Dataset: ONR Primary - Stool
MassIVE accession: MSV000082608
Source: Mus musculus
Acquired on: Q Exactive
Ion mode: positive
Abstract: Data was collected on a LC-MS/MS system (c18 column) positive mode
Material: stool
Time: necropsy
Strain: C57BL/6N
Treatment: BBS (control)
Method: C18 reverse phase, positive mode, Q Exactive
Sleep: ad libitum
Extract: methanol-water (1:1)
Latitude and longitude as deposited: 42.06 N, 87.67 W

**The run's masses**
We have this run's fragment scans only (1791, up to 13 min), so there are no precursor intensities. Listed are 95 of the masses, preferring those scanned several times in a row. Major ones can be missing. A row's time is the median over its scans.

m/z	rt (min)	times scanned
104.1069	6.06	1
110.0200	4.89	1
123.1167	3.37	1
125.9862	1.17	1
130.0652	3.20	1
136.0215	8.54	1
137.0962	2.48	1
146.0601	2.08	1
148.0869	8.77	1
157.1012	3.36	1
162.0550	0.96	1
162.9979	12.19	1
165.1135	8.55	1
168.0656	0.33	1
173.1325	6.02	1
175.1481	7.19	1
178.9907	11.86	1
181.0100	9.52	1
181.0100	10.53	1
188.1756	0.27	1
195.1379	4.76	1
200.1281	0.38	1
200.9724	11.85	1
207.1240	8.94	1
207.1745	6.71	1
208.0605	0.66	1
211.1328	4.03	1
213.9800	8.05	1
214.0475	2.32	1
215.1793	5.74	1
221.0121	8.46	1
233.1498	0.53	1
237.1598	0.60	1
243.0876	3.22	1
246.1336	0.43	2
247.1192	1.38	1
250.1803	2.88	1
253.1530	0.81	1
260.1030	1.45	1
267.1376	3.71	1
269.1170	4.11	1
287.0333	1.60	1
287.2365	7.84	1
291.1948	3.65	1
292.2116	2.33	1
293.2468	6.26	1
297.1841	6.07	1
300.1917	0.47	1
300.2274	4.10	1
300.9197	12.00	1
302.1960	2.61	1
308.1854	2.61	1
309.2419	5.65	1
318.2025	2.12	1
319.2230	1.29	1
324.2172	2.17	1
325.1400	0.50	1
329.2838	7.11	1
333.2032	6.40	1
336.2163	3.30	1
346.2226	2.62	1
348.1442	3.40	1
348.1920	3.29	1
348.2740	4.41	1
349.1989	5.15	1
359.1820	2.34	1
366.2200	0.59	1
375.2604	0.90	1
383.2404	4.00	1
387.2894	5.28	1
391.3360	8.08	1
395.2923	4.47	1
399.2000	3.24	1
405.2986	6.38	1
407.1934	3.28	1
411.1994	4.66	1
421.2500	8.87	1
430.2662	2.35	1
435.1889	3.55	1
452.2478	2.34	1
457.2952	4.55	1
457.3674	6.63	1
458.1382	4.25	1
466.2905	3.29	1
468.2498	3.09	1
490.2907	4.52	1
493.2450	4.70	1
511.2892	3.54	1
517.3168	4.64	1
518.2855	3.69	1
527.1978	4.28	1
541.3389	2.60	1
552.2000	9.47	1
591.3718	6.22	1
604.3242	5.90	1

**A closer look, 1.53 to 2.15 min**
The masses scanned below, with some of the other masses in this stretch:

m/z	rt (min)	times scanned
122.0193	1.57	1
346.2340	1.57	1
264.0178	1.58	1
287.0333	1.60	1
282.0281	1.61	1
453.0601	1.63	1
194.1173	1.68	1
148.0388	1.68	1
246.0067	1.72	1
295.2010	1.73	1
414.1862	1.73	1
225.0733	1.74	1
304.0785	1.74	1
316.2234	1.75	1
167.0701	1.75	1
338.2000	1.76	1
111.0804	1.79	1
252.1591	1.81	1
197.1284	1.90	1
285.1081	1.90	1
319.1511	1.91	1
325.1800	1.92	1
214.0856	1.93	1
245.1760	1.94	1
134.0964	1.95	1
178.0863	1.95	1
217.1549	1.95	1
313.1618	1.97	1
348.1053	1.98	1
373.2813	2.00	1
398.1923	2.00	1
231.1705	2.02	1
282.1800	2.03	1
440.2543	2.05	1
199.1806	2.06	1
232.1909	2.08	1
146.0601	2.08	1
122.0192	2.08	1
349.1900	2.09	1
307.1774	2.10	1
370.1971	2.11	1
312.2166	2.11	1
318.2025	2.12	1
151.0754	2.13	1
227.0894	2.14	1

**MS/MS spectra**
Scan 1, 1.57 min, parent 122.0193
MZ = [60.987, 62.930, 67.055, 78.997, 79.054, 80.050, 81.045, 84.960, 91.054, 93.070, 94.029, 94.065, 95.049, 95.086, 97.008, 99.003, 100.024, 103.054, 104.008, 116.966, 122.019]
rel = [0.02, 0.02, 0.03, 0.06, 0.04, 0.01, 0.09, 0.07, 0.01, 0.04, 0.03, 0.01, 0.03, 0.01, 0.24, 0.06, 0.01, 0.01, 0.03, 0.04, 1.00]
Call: Losses from the precursor: H2O to 104.008.

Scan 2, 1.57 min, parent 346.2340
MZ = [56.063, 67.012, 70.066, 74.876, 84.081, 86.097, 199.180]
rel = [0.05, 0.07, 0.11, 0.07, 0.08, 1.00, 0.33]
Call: Likely formula C16H31N3O5 ([M+H]+, ion C16H32N3O5+). Confidence 0.98.
Fragment ions:
  m/z 70.066 C4H8N+
  m/z 84.081 C5H10N+
  m/z 86.097 C5H12N+
  m/z 199.180 C11H23N2O+ loss of C5H9NO4

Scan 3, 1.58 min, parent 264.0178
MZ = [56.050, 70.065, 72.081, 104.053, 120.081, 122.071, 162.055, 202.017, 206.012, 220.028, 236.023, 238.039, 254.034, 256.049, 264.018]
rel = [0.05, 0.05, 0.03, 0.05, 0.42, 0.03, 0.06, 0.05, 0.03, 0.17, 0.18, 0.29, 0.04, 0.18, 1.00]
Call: Losses from the precursor: CO to 236.023, CO2 to 220.028. Small ions: 70.065 C4H8N+, 56.050 C3H6N+.

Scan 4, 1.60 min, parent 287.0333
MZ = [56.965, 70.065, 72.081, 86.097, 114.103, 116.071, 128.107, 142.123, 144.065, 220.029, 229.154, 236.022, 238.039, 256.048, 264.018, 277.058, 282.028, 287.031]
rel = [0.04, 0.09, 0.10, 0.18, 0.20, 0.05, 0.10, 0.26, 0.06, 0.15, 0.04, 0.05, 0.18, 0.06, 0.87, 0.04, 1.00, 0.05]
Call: Small ions: 144.065 C6H10NO3+, 86.097 C5H12N+, 72.081 C4H10N+, 70.065 C4H8N+. Often a marker: 86.097 (leucine or isoleucine immonium); isomers are possible.

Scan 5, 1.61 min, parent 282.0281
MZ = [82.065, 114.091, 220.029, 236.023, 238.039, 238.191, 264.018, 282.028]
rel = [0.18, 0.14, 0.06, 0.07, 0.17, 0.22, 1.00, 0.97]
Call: Losses from the precursor: H2O to 264.018, CO2 to 238.039. Formula candidates: C8H12NO8S+, score 0.77. Top candidate: [M+H]+ of C8H11NO8S. If C8H12NO8S+: assigned ions: 264.018 C8H10NO7S+, 238.039 C7H12NO6S+, 236.023 C7H10NO6S+, 114.091 C6H12NO+, 82.065 C5H8N+.

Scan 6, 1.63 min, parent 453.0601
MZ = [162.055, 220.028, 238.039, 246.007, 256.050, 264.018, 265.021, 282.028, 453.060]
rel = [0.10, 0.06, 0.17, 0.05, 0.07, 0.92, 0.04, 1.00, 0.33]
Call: Formula candidates: C18H17N2O10S+, score 0.84. Top candidate: [M+H]+ of C18H16N2O10S. If C18H17N2O10S+: fragment formulas: 282.028 C8H12NO8S+, 264.018 C8H10NO7S+, 246.007 C8H8NO6S+, 220.028 C7H10NO5S+, 162.055 C9H8NO2+.

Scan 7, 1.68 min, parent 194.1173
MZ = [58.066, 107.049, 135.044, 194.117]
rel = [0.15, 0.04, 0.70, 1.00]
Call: Likely formula C11H16NO2 ([M]+, ion C11H16NO2+). Confidence 0.88.
Ranked candidates for C11H16NO2 [M]+:
  (4-carboxyphenyl)methyl-trimethylazanium, C[N+](C)(C)Cc1ccc(C(=O)O)cc1: 50%
  (3-carboxyphenyl)methyl-trimethylazanium, C[N+](C)(C)Cc1cccc(C(=O)O)c1: 6%
  none of these: 44%
Fragment ions:
  m/z 58.066 C3H8N+ loss of C8H8O2
  m/z 107.049 C7H7O+ loss of C4H9NO
  m/z 135.044 C8H7O2+ loss of C3H9N
  m/z 194.117 precursor

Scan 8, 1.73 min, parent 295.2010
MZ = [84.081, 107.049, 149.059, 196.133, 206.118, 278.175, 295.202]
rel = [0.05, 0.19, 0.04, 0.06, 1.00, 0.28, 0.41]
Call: Ion formula C16H27N2O3+; adduct and structure open. A better scan would help confirm this. Confidence 0.96.
Fragment ions:
  m/z 84.081 C5H10N+
  m/z 107.049 C7H7O+ loss of C9H20N2O2
  m/z 149.059 C9H9O2+ loss of C7H18N2O
  m/z 196.133 C11H18NO2+ loss of C5H9NO
  m/z 206.118 C12H16NO2+ loss of C4H11NO
  m/z 278.175 C16H24NO3+ loss of NH3
  m/z 295.202 precursor

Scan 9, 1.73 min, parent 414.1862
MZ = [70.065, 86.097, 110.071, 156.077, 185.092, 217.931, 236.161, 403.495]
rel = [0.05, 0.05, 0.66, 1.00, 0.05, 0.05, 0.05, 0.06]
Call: Ion formula probably C18H28N3O8+. A better scan would help confirm this. Confidence 0.72.
Fragment ions:
  m/z 70.065 C4H8N+
  m/z 86.097 C5H12N+
  m/z 110.071 C5H8N3+
  m/z 156.077 C6H10N3O2+
  m/z 185.092 C8H13N2O3+
  m/z 236.161 C9H22N3O4+ loss of C9H6O4

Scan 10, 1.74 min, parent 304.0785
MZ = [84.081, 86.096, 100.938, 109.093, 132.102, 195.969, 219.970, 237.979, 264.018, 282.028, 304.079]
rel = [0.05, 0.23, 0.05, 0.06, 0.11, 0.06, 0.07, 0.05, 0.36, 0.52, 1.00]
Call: Small ions: 86.096 C5H12N+, 84.081 C5H10N+. Often a marker: 86.096 (leucine or isoleucine immonium); isomers are possible.

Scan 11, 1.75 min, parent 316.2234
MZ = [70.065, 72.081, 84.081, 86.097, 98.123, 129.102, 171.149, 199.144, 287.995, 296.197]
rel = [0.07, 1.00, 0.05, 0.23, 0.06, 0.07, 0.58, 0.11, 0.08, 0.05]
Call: Likely formula C15H29N3O4 ([M+H]+, ion C15H30N3O4+). Confidence 0.98.
Ranked candidates for C15H29N3O4 [M+H]+:
  CC(C)C(N)C(=O)NC(C(=O)NC(C(=O)O)C(C)C)C(C)C: 25%
  none of these: 75%
Fragment ions:
  m/z 70.065 C4H8N+
  m/z 72.081 C4H10N+
  m/z 84.081 C5H10N+
  m/z 86.097 C5H12N+
  m/z 129.102 C6H13N2O+ loss of C9H17NO3
  m/z 171.149 C9H19N2O+ loss of C6H11NO3
  m/z 199.144 C10H19N2O2+ loss of C5H11NO2

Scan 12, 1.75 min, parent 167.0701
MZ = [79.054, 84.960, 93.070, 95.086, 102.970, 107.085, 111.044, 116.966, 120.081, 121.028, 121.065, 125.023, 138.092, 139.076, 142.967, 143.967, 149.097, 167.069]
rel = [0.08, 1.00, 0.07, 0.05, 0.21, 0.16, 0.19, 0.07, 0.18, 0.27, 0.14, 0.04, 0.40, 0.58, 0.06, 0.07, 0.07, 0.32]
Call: Losses from the precursor: CO to 139.076, CH2O2 to 121.065, C2H6O to 121.028. Small ions: 121.065 C8H9O+, 111.044 C6H7O2+, 107.085 C8H11+, 93.070 C7H9+, 79.054 C6H7+.

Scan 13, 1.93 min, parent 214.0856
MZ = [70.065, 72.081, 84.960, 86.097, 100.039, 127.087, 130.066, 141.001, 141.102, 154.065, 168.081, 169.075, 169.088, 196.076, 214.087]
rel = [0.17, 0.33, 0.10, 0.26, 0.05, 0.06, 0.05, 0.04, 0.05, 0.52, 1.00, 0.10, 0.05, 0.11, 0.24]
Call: Likely formula C13H11NO2 ([M+H]+, ion C13H12NO2+). Confidence 0.73.
Fragment ions:
  m/z 100.039 C4H6NO2+ loss of C9H6
  m/z 130.066 C9H8N+ loss of C4H4O2
  m/z 154.065 C11H8N+ loss of C2H4O2
  m/z 168.081 C12H10N+ loss of CH2O2
  m/z 196.076 C13H10NO+ loss of H2O
  m/z 214.087 precursor

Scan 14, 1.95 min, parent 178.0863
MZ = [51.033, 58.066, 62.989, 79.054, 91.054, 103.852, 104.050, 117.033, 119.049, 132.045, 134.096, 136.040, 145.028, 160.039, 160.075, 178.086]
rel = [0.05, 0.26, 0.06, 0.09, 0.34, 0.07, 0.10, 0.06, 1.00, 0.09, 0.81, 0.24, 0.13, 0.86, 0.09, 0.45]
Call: Ion formula C10H12NO2+; adduct and structure open. Confidence 0.99.
Ranked candidates for C10H13NO3 [M+H-H2O]+:
  N-Acetyldopamine, CC(=O)NCCc1ccc(O)c(O)c1: 18%
  none of these: 82%
Fragment ions:
  m/z 58.066 C3H8N+ loss of C7H4O2
  m/z 79.054 C6H7+ loss of C4H5NO2
  m/z 91.054 C7H7+ loss of C3H5NO2
  m/z 104.050 C7H6N+ loss of C3H6O2
  m/z 117.033 C8H5O+ loss of C2H7NO
  m/z 119.049 C8H7O+ loss of C2H5NO
  m/z 132.045 C8H6NO+ loss of C2H6O
  m/z 134.096 C9H12N+ loss of CO2
  m/z 136.040 C7H6NO2+ loss of C3H6
  m/z 160.075 C10H10NO+ loss of H2O
  m/z 178.086 precursor

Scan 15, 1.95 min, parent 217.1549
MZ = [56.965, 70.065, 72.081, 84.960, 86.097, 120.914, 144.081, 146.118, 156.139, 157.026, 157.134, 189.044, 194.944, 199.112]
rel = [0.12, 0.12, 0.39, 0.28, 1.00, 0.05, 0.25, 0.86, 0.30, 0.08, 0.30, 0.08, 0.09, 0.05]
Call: Likely formula C10H20N2O3 ([M+H]+, ion C10H21N2O3+). Confidence 0.94. Class: Carboxylic acids and derivatives.
Fragment ions:
  m/z 70.065 C4H8N+ loss of C6H13NO3
  m/z 72.081 C4H10N+ loss of C6H11NO3
  m/z 86.097 C5H12N+ loss of C5H9NO3
  m/z 146.118 C7H16NO2+ loss of C3H5NO
  m/z 156.139 C9H18NO+ loss of CH3NO2
  m/z 157.134 C8H17N2O+ loss of C2H4O2

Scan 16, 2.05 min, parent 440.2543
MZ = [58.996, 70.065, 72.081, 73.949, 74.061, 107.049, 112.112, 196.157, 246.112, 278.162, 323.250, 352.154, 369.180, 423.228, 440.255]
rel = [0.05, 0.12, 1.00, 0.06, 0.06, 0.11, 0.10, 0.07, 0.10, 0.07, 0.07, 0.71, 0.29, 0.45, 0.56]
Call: The ion is best explained as C25H34N3O4+.
Fragment ions:
  m/z 70.065 C4H8N+
  m/z 72.081 C4H10N+
  m/z 74.061 C3H8NO+
  m/z 107.049 C7H7O+
  m/z 112.112 C7H14N+
  m/z 246.112 C14H16NO3+ loss of C11H18N2O
  m/z 352.154 C21H22NO4+ loss of C4H12N2
  m/z 369.180 C21H25N2O4+ loss of C4H9N
  m/z 423.228 C25H31N2O4+ loss of NH3
  m/z 440.255 precursor

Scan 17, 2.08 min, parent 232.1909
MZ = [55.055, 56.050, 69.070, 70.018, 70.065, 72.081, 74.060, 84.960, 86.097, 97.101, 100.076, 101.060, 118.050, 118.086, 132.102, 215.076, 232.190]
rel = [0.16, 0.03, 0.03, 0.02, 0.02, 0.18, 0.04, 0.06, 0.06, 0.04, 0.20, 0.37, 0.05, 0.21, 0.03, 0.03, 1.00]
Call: Ion formula probably C12H26NO3+. Confidence 0.58.
Fragment ions:
  m/z 55.055 C4H7+ loss of C8H19NO3
  m/z 56.050 C3H6N+ loss of C9H20O3
  m/z 69.070 C5H9+ loss of C7H17NO3
  m/z 70.065 C4H8N+ loss of C8H18O3
  m/z 72.081 C4H10N+ loss of C8H16O3
  m/z 74.060 C3H8NO+ loss of C9H18O2
  m/z 86.097 C5H12N+ loss of C7H14O3
  m/z 97.101 C7H13+ loss of C5H13NO3
  m/z 100.076 C5H10NO+ loss of C7H16O2
  m/z 101.060 C5H9O2+ loss of C7H17NO
  m/z 118.050 C4H8NO3+ loss of C8H18
  m/z 118.086 C5H12NO2+ loss of C7H14O
  m/z 132.102 C6H14NO2+ loss of C6H12O
  m/z 232.190 precursor

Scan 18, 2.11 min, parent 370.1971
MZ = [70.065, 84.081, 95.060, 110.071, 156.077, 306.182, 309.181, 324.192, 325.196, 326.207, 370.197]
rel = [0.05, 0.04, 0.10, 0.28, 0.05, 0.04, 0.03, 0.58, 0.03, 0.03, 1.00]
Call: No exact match. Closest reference: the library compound, O=C(O)C(Cc1cnc[nH]1)NC1CCCC1 ([M+H]+ 224.1394), shifted by +146.0579 (+C6H10O4). That gives C17H27N3O6 ([M+H]+). The scaffold is a hypothesis.
Fragment ions:
  m/z 95.060 C5H7N2+
  m/z 110.071 C5H8N3+
  m/z 156.077 C6H10N3O2+
  m/z 324.192 C16H26N3O4+ loss of CH2O2
  m/z 326.207 C16H28N3O4+ loss of CO2
  m/z 370.197 precursor

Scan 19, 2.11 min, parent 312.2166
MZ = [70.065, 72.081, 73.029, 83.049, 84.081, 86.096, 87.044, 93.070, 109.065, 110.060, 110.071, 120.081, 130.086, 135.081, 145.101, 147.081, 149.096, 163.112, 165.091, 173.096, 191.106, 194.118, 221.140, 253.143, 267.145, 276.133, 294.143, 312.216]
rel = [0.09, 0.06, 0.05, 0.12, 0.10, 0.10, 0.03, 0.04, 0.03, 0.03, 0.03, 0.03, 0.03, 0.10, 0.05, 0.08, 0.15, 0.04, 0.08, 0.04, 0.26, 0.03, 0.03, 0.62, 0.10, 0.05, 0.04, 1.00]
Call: Likely formula C17H30NO4 ([M]+, ion C17H30NO4+). Confidence 0.94.
Ranked candidates for C17H30NO4 [M]+:
  C[N+](C)(C)CCOC(=O)CC1CCC(=O)C1CC=CCCO (in silico): 11%
  none of these: 89%
Fragment ions:
  m/z 70.065 C4H8N+
  m/z 72.081 C4H10N+
  m/z 73.029 C3H5O2+
  m/z 83.049 C5H7O+
  m/z 84.081 C5H10N+
  m/z 86.096 C5H12N+
  m/z 87.044 C4H7O2+
  m/z 93.070 C7H9+
  m/z 109.065 C7H9O+
  m/z 110.060 C6H8NO+
  m/z 120.081 C8H10N+ loss of C9H20O4
  m/z 130.086 C6H12NO2+ loss of C11H18O2
  m/z 135.081 C9H11O+ loss of C8H19NO3
  m/z 145.101 C11H13+
  m/z 147.081 C10H11O+
  m/z 149.096 C10H13O+ loss of C7H17NO3
  m/z 163.112 C11H15O+ loss of C6H15NO3
  m/z 165.091 C10H13O2+ loss of C7H17NO2
  m/z 194.118 C11H16NO2+ loss of C6H14O2
  m/z 253.143 C14H21O4+ loss of C3H9N
  m/z 312.216 precursor

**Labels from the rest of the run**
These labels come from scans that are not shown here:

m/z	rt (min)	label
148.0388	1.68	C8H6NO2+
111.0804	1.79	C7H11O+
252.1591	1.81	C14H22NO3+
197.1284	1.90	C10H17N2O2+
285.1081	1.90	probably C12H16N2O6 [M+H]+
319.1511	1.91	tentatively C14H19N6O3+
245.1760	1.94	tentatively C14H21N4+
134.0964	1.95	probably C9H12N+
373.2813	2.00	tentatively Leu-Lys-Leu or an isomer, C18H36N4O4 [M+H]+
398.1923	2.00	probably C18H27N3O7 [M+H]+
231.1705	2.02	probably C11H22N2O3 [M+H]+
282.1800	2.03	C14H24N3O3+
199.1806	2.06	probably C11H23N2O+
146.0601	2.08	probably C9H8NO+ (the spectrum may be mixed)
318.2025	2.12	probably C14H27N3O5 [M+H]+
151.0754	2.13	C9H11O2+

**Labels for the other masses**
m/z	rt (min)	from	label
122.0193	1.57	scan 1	no label
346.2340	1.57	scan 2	probably C16H31N3O5 [M+H]+
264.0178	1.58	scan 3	no label
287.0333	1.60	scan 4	no label
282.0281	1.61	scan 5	no label
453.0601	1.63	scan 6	no label
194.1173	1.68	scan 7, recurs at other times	probably C11H16NO2 [M]+ (perhaps background, or a peak's tail)
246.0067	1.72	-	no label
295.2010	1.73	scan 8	probably C16H27N2O3+
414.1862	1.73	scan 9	tentatively C18H28N3O8+
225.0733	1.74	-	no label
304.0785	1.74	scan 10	no label
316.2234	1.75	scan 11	probably C15H29N3O4 [M+H]+
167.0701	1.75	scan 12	no label
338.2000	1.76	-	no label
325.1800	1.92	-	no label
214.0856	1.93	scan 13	probably C13H11NO2 [M+H]+
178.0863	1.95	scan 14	C10H12NO2+
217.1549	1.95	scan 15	probably C10H20N2O3 [M+H]+
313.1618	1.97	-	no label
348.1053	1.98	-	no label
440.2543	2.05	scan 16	C25H34N3O4+
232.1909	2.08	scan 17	tentatively C12H26NO3+
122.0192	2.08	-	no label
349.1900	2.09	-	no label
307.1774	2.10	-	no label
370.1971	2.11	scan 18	probably C17H27N3O6 [M+H]+
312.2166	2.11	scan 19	probably C17H30NO4 [M]+
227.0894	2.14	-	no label